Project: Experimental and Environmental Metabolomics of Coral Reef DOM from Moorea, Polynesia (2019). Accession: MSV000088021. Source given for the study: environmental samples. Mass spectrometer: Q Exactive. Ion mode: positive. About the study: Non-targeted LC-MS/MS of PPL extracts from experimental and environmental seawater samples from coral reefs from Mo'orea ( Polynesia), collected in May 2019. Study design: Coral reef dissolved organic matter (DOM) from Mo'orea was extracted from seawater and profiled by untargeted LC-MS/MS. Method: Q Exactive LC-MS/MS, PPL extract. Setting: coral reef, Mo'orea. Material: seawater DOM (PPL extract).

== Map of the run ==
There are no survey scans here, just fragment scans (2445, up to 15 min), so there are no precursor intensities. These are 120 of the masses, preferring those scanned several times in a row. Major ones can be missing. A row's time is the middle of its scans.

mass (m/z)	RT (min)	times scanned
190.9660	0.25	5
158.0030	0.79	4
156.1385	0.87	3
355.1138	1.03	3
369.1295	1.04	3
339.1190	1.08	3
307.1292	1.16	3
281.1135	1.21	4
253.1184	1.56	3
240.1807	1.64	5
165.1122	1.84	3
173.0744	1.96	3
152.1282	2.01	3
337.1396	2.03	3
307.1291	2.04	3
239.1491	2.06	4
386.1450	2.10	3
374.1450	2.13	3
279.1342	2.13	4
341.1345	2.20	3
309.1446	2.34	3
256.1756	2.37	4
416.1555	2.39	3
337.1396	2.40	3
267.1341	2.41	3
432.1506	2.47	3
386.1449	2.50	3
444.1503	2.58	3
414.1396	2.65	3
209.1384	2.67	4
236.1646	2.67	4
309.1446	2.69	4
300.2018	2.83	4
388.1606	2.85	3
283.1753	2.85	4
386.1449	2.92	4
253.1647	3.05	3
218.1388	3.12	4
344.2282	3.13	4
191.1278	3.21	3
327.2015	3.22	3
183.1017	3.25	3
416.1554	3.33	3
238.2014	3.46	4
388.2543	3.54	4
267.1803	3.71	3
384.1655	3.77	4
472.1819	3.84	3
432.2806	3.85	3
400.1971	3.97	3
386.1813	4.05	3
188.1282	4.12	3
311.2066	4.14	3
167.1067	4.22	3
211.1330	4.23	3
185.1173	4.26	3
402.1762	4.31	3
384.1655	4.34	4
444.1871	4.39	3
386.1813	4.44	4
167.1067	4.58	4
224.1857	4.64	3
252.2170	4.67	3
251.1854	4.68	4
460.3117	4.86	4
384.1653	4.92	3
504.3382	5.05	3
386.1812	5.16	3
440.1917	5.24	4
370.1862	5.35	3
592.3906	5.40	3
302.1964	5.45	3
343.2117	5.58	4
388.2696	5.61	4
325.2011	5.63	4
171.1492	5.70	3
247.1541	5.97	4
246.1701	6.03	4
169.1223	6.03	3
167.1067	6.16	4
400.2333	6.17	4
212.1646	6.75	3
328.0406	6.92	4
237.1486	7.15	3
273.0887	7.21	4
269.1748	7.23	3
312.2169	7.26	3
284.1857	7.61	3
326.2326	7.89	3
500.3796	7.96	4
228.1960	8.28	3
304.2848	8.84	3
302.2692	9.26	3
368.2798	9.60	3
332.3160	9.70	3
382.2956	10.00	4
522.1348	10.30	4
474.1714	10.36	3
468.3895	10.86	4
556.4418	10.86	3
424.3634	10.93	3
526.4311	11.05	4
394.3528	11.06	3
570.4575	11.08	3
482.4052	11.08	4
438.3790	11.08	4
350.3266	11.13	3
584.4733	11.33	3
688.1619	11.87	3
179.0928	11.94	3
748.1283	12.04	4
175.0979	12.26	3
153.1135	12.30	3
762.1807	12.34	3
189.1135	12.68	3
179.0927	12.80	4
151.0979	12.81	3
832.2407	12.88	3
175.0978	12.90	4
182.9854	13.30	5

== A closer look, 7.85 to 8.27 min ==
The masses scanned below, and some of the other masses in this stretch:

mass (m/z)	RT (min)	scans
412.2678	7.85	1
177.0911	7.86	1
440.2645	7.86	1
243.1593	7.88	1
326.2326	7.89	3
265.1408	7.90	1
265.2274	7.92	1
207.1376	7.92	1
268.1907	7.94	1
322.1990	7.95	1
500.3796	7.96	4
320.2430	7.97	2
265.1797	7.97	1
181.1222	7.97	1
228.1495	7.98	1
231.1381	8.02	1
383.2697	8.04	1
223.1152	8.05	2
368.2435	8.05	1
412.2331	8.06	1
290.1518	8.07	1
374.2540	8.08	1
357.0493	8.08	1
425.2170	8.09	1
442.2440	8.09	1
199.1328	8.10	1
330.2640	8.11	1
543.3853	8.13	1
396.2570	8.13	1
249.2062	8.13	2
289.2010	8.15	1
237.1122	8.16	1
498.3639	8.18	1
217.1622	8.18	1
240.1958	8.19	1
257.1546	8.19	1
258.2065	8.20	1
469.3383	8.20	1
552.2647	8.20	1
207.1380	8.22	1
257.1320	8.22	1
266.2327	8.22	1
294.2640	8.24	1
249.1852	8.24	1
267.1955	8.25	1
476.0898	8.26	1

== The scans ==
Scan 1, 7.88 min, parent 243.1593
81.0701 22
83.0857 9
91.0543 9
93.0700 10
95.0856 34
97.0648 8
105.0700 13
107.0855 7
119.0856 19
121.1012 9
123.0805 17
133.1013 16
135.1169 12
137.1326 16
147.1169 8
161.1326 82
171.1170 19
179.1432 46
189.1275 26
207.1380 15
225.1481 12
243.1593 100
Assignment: Tentatively the lipid FA 13:2;O2 (C13H22O4, [M+H]+). (p = 0.51).
Peaks: 81.0701 C6H9+ | 83.0857 C6H11+ | 91.0543 C7H7+ | 93.0700 C7H9+ | 95.0856 C7H11+ | 97.0648 C6H9O+ | 105.0700 C8H9+ | 107.0855 C8H11+ | 119.0856 C9H11+ | 121.1012 C9H13+ | 123.0805 C8H11O+ | 133.1013 C10H13+ | 135.1169 C10H15+ | 137.1326 C10H17+ | 147.1169 C11H15+ | 161.1326 C12H17+ | 171.1170 C13H15+ | 179.1432 C12H19O+ (CH2O2 + H2O lost) | 189.1275 C13H17O+ (3 H2O lost) | 207.1380 C13H19O2+ (2 H2O lost) | 225.1481 C13H21O3+ (H2O lost) | 243.1593 C13H23O4+ precursor

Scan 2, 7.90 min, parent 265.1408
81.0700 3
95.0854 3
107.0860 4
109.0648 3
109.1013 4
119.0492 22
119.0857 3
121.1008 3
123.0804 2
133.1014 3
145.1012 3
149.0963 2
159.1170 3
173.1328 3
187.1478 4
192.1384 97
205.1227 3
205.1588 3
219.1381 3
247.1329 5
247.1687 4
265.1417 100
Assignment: Comes out with scan 1, and the two masses fit one molecule, C13H22O4, as [M+H]+ there and [M+Na]+ here. That would make the ion C13H22NaO4+.

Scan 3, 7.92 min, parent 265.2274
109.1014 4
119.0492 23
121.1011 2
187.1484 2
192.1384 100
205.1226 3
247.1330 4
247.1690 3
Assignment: Tentative composition C16H29N2O+. The call may need more than this one scan. (p = 0.74).
Peaks: 119.0492 C8H7O+ | 192.1384 C12H18NO+ (C4H11N lost)

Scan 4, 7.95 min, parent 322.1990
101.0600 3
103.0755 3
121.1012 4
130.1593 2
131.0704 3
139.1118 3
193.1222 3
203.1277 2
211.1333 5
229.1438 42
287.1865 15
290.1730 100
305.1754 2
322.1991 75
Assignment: Tentative composition C16H29NNaO4+. (p = 0.55).
Peaks: 211.1333 C12H19O3+ | 229.1438 C12H21O4+ (C4H8NNa lost) | 290.1730 C15H25NNaO3+ (CH4O lost) | 322.1991 C16H29NNaO4+ precursor

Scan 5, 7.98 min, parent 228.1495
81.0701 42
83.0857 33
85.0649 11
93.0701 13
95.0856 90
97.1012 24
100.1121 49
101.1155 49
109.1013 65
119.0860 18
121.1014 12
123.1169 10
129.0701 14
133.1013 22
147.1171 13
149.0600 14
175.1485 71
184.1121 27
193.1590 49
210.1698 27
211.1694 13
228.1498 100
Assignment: Tentative composition C14H18N3+. A better scan would help confirm this. (p = 0.85).
Peaks: 81.0701 C6H9+ | 83.0857 C6H11+ | 93.0701 C7H9+ | 95.0856 C7H11+ | 97.1012 C7H13+ | 100.1121 C6H14N+ | 109.1013 C8H13+ | 119.0860 C9H11+ | 121.1014 C9H13+ | 123.1169 C9H15+ | 129.0701 C10H9+ (C4H9N3 lost) | 133.1013 C10H13+ (C4H5N3 lost) | 147.1171 C11H15+ (C3H3N3 lost) | 184.1121 C13H14N+ (CH4N2 lost) | 228.1498 C14H18N3+ precursor

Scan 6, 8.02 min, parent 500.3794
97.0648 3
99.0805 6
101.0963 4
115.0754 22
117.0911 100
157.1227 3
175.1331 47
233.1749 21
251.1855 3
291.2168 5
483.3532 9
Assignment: [M+NH4]+ of C24H50O9, probably PPG (8), CC(O)COC(C)COC(C)COC(C)COC(C)COC(C)COC(C)COC(C)CO. (p = 0.77). Class: Organooxygen compounds.
Peaks: 99.0805 C6H11O+ | 101.0963 C6H13O+ | 115.0754 C6H11O2+ | 117.0911 C6H13O2+ | 175.1331 C9H19O3+ | 233.1749 C12H25O4+ | 483.3532 C24H51O9+ (NH3 lost)
Candidates for C24H50O9 [M+NH4]+, with the chance of each: 77% PPG (8), CC(O)COC(C)COC(C)COC(C)COC(C)COC(C)COC(C)COC(C)CO | 5% OCCCOCCCOCCCOCCCOCCCOCCCOCCCOCCCO | 4% CC(O)COC(C)COC(C)COC(C)COCC(C)OCC(C)OCC(C)OCC(C)O | 14% other

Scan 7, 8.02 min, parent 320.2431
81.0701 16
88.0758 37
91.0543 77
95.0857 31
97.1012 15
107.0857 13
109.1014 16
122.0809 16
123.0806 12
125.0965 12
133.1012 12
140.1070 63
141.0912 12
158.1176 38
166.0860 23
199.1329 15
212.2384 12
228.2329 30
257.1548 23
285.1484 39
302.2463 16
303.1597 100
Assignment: Tentative composition C16H34NO5+. This ion alone may not settle the call. (p = 0.87).
Peaks: 81.0701 C6H9+ | 88.0758 C4H10NO+ | 91.0543 C7H7+ | 95.0857 C7H11+ | 97.1012 C7H13+ | 107.0857 C8H11+ | 109.1014 C8H13+ | 122.0809 C4H12NO3+ | 123.0806 C8H11O+ | 125.0965 C8H13O+ | 133.1012 C10H13+ | 140.1070 C8H14NO+ | 141.0912 C8H13O2+ | 158.1176 C8H16NO2+ | 166.0860 C9H12NO2+ | 212.2384 C14H30N+ | 228.2329 C14H30NO+ (C2H4O4 lost)

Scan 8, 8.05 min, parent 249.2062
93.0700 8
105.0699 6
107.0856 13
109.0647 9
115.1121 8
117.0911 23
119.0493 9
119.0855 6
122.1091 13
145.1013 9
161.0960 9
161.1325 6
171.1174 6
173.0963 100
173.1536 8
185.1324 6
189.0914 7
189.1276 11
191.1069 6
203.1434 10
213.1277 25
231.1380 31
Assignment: Likely formula C13H28O4 ([M+H]+, ion C13H29O4+). Some main peaks are unassigned, so the spectrum may be mixed.

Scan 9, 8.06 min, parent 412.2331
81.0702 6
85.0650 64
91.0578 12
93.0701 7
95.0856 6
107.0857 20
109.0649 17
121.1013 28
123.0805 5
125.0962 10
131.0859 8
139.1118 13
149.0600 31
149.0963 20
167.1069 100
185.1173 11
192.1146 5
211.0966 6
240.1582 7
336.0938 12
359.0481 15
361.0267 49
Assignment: Likely formula C21H30O7 ([M+NH4]+, ion C21H34NO7+). (p = 0.85).
Peaks: 81.0702 C6H9+ | 85.0650 C5H9O+ | 93.0701 C7H9+ | 95.0856 C7H11+ | 107.0857 C8H11+ | 109.0649 C7H9O+ | 121.1013 C9H13+ | 123.0805 C8H11O+ | 125.0962 C8H13O+ | 131.0859 C10H11+ | 139.1118 C9H15O+ | 149.0600 C9H9O2+ | 149.0963 C10H13O+ | 167.1069 C10H15O2+ | 185.1173 C10H17O3+ | 211.0966 C11H15O4+

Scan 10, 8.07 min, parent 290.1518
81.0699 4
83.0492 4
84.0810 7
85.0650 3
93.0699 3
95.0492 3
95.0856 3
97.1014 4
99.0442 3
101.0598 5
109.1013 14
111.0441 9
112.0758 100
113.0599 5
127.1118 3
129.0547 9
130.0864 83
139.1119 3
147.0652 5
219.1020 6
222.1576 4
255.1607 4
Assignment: By mass alone: 130.0864 C6H12NO2+, 129.0547 C6H9O3+, 112.0758 C6H10NO+, 111.0441 C6H7O2+, 109.1013 C8H13+, 101.0598 C5H9O2+, 84.0810 C5H10N+. No formula scored well. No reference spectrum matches.

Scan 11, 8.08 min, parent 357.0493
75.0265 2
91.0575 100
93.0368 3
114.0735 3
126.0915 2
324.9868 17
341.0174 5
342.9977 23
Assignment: Ranked ion formulas (unconfirmed): C15H18ClN2O2S2+ 0.76. The first would be C15H17ClN2O2S2 as [M+H]+. If C15H18ClN2O2S2+: fragment formulas: 341.0174 C14H14ClN2O2S2+, 91.0575 C4H11S+. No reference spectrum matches.

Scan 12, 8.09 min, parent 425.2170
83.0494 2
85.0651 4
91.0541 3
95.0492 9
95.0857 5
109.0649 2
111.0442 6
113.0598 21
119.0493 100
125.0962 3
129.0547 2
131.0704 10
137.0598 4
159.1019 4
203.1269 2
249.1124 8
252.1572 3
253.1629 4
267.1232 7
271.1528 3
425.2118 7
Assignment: Likely formula C22H32O8 ([M+H]+, ion C22H33O8+). (p = 0.86).
Peaks: 85.0651 C5H9O+ | 95.0492 C6H7O+ | 95.0857 C7H11+ | 111.0442 C6H7O2+ | 113.0598 C6H9O2+ | 119.0493 C8H7O+ | 131.0704 C6H11O3+ | 137.0598 C8H9O2+ | 159.1019 C8H15O3+ | 249.1124 C14H17O4+ | 267.1232 C14H19O5+

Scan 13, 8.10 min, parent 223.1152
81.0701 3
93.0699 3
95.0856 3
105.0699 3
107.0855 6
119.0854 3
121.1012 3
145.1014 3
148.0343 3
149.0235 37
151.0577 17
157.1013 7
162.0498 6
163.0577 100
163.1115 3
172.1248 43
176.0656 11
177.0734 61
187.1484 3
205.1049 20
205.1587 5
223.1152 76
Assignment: Likely formula C13H18OS ([M+H]+, ion C13H19OS+). (p = 0.90).
Peaks: 107.0855 C8H11+ | 151.0577 C9H11S+ (C4H8O lost) | 157.1013 C12H13+ | 163.0577 C10H11S+ (C3H8O lost) | 172.1248 C13H16+• | 176.0656 C11H12S+• | 177.0734 C11H13S+ (C2H6O lost) | 205.1049 C13H17S+ (H2O lost) | 223.1152 C13H19OS+ precursor

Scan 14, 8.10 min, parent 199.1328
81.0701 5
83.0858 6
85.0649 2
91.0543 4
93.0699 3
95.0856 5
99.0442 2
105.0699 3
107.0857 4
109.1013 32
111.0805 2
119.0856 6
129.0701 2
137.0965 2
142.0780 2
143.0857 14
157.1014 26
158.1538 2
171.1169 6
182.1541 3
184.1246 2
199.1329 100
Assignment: Likely formula C11H18O3 ([M+H]+, ion C11H19O3+). (p = 0.89).
Peaks: 81.0701 C6H9+ | 83.0858 C6H11+ | 85.0649 C5H9O+ | 91.0543 C7H7+ | 93.0699 C7H9+ | 95.0856 C7H11+ | 99.0442 C5H7O2+ | 105.0699 C8H9+ | 107.0857 C8H11+ (C3H8O3 lost) | 109.1013 C8H13+ (C3H6O3 lost) | 111.0805 C7H11O+ (C4H8O2 lost) | 119.0856 C9H11+ | 129.0701 C10H9+ | 137.0965 C9H13O+ (C2H6O2 lost) | 199.1329 C11H19O3+ precursor

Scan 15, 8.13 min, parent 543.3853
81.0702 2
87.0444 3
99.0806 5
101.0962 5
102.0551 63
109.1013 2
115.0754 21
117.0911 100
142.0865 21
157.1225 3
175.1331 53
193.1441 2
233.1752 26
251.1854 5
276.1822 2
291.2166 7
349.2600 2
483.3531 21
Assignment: Tentative composition C25H55N2O10+. This ion alone may not settle the call. (p = 0.69).
Peaks: 99.0806 C6H11O+ | 101.0962 C6H13O+ | 102.0551 C4H8NO2+ | 115.0754 C6H11O2+ | 117.0911 C6H13O2+ | 142.0865 C7H12NO2+ | 175.1331 C9H19O3+ | 233.1752 C12H25O4+ | 251.1854 C12H27O5+ | 291.2166 C15H31O5+ | 483.3531 C24H51O9+ (CH4N2O lost)

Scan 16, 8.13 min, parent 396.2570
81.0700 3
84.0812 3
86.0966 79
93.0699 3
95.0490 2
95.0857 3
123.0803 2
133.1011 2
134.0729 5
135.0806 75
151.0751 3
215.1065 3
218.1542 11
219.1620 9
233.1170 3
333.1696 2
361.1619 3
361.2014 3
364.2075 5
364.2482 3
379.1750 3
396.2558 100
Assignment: Ranked ion formulas (unconfirmed): C22H38NO3S+ 0.87. The first would be C22H37NO3S as [M+H]+. If C22H38NO3S+: fragment formulas: 218.1542 C14H20NO+, 135.0806 C9H11O+, 86.0966 C5H12N+, 84.0812 C5H10N+. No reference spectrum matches.

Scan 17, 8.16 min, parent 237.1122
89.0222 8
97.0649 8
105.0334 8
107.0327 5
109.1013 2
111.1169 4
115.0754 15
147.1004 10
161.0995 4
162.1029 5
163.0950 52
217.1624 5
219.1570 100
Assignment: Tentative composition C13H17O4+. Some main peaks are unassigned, so the spectrum may be mixed.

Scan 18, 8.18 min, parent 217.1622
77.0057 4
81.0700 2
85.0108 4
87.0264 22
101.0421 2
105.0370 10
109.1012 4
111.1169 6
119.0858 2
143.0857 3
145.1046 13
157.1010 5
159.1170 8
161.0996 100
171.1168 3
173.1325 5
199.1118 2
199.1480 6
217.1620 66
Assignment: Precursor loses C4H8 to 161.0996. Ranked ion formulas (unconfirmed): C12H25OS+ 0.75. The first would be C12H24OS as [M+H]+. If C12H25OS+: peaks explained: 161.0996 C8H17OS+, 145.1046 C8H17S+, 111.1169 C8H15+, 105.0370 C4H9OS+, 87.0264 C4H7S+, 77.0057 C2H5OS+. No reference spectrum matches.

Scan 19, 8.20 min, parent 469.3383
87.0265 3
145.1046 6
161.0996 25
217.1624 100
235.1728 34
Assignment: Tentative composition C24H53O4S2+. (p = 0.55).
Peaks: 145.1046 C8H17S+ | 161.0996 C8H17OS+ | 217.1624 C12H25OS+ | 235.1728 C12H27O2S+

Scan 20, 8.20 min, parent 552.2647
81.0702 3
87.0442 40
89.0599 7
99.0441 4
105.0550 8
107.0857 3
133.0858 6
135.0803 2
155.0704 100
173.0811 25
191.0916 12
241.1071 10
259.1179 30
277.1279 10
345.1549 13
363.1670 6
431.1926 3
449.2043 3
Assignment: [M+NH4]+ of C24H38O13, probably CC(O)CC(=O)OC(C)CC(=O)OC(C)CC(=O)OC(C)CC(=O)OC(C)CC(=O)OC(C)CC(=O)O. (p = 0.76). Class: Carboxylic acids and derivatives.
Peaks: 87.0442 C4H7O2+ | 89.0599 C4H9O2+ | 105.0550 C4H9O3+ | 133.0858 C6H13O3+ from *C(C)OC(=O)CC(C)O | 155.0704 C8H11O3+ | 173.0811 C8H13O4+ | 191.0916 C8H15O5+ | 241.1071 C12H17O5+ | 259.1179 C12H19O6+ | 277.1279 C12H21O7+ | 345.1549 C16H25O8+
Candidates for C24H38O13 [M+NH4]+, with the chance of each: 76% CC(O)CC(=O)OC(C)CC(=O)OC(C)CC(=O)OC(C)CC(=O)OC(C)CC(=O)OC(C)CC(=O)O | 24% other

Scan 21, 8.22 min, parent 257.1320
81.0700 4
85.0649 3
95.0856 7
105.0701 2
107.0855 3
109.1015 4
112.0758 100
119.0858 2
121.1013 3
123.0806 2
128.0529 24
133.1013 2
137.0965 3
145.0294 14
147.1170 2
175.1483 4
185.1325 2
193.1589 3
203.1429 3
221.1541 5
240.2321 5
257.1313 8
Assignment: By mass alone: 112.0758 C6H10NO+, 95.0856 C7H11+. Ranked ion formulas (unconfirmed): C12H21N2O2S+ 0.37. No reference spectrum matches.

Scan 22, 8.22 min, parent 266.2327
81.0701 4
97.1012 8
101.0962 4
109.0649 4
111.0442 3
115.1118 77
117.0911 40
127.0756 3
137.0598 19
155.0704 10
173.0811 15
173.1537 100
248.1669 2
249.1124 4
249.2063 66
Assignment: [M+NH4]+ of C13H28O4; best candidate, uncertain: Tri(propylene glycol) butyl ether, CCCCOCC(C)OCC(C)OCC(C)O. (p = 0.69). Class: Organooxygen compounds.
Peaks: 97.1012 C7H13+ | 115.1118 C7H15O+ | 117.0911 C6H13O2+ | 173.1537 C10H21O2+ | 249.2063 C13H29O4+ (NH3 lost)
Candidates for C13H28O4 [M+NH4]+, with the chance of each: 69% Tri(propylene glycol) butyl ether, CCCCOCC(C)OCC(C)OCC(C)O | 8% 3-[3-(3-butoxypropoxy)propoxy]propan-1-ol, CCCCOCCCOCCCOCCCO | 23% other

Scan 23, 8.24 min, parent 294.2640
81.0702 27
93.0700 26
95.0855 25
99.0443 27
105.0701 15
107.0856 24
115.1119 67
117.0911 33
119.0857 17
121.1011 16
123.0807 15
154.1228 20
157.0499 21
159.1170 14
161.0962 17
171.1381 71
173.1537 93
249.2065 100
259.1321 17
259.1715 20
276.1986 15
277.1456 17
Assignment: Tentative composition C15H36NO4+. (p = 0.88).
Peaks: 81.0702 C6H9+ | 93.0700 C7H9+ | 95.0855 C7H11+ | 99.0443 C5H7O2+ | 105.0701 C8H9+ | 107.0856 C8H11+ | 115.1119 C7H15O+ | 117.0911 C6H13O2+ | 119.0857 C9H11+ | 121.1011 C9H13+ | 123.0807 C8H11O+ | 154.1228 C9H16NO+ | 249.2065 C13H29O4+ (C2H7N lost)

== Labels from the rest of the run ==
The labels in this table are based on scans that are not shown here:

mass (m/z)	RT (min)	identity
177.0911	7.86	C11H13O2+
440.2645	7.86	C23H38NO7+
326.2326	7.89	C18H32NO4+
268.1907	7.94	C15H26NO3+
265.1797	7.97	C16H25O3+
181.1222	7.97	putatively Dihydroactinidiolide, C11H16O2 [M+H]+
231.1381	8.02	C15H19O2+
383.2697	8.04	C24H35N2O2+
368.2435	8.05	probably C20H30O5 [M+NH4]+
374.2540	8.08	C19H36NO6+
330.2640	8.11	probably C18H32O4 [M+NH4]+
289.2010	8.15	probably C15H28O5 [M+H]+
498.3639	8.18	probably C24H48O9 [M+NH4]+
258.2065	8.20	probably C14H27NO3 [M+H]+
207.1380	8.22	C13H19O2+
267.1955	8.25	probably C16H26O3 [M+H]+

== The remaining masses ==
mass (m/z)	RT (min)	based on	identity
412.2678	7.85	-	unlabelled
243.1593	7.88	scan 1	tentatively FA 13:2;O2, C13H22O4 [M+H]+
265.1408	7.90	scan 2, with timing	probably [M+Na]+ of the molecule that gives 243.1593 (tentatively FA 13:2;O2)
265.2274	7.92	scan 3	tentatively C16H29N2O+
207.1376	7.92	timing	probably [M+H-2H2O]+ of the molecule that gives 243.1593 (tentatively FA 13:2;O2)
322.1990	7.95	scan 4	tentatively C16H29NNaO4+
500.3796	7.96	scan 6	likely PPG (8), C24H50O9 [M+NH4]+, usually a lab contaminant
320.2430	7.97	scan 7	tentatively C16H34NO5+
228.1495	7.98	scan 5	tentatively C14H18N3+
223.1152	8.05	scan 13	probably C13H18OS [M+H]+
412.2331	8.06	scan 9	probably C21H30O7 [M+NH4]+
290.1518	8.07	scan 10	unlabelled
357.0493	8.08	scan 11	unlabelled
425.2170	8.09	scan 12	probably C22H32O8 [M+H]+
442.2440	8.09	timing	probably [M+NH4]+ of the molecule that gives 425.2170 (C22H32O8)
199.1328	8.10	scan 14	probably C11H18O3 [M+H]+
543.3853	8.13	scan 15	tentatively C25H55N2O10+
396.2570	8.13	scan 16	unlabelled
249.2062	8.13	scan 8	probably C13H28O4 [M+H]+ (the spectrum may be mixed)
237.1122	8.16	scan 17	tentatively C13H17O4+ (the spectrum may be mixed)
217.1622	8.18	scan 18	unlabelled
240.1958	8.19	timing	probably [M+H-H2O]+ of the molecule that gives 258.2065 (C14H27NO3)
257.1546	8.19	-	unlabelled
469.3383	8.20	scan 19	tentatively C24H53O4S2+
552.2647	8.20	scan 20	likely CC(O)CC(=O)OC(C)CC(=O)OC(C)CC(=O)OC(C)CC(=O)OC(C)CC(=O)OC(C)CC(=O)O, C24H38O13 [M+NH4]+, usually a lab contaminant
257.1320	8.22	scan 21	unlabelled
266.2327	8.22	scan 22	tentatively Tri(propylene glycol) butyl ether, C13H28O4 [M+NH4]+, usually a lab contaminant
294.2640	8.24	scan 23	tentatively C15H36NO4+
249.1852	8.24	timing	probably [M+H-H2O]+ of the molecule that gives 267.1955 (C16H26O3)
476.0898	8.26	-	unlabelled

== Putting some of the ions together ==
- At 7.88 min, 3 masses probably come from one molecule, tentatively FA 13:2;O2 (C13H22O4): 243.1593 [M+H]+, 265.1408 [M+Na]+ and 207.1376 [M+H-2H2O]+.
- At 8.09 min, 2 masses probably come from one molecule, C22H32O8: 425.2170 [M+H]+ and 442.2440 [M+NH4]+.
- At 8.20 min, 2 masses probably come from one molecule, C14H27NO3: 258.2065 [M+H]+ and 240.1958 [M+H-H2O]+.
- At 8.25 min, 2 masses probably come from one molecule, C16H26O3: 267.1955 [M+H]+ and 249.1852 [M+H-H2O]+.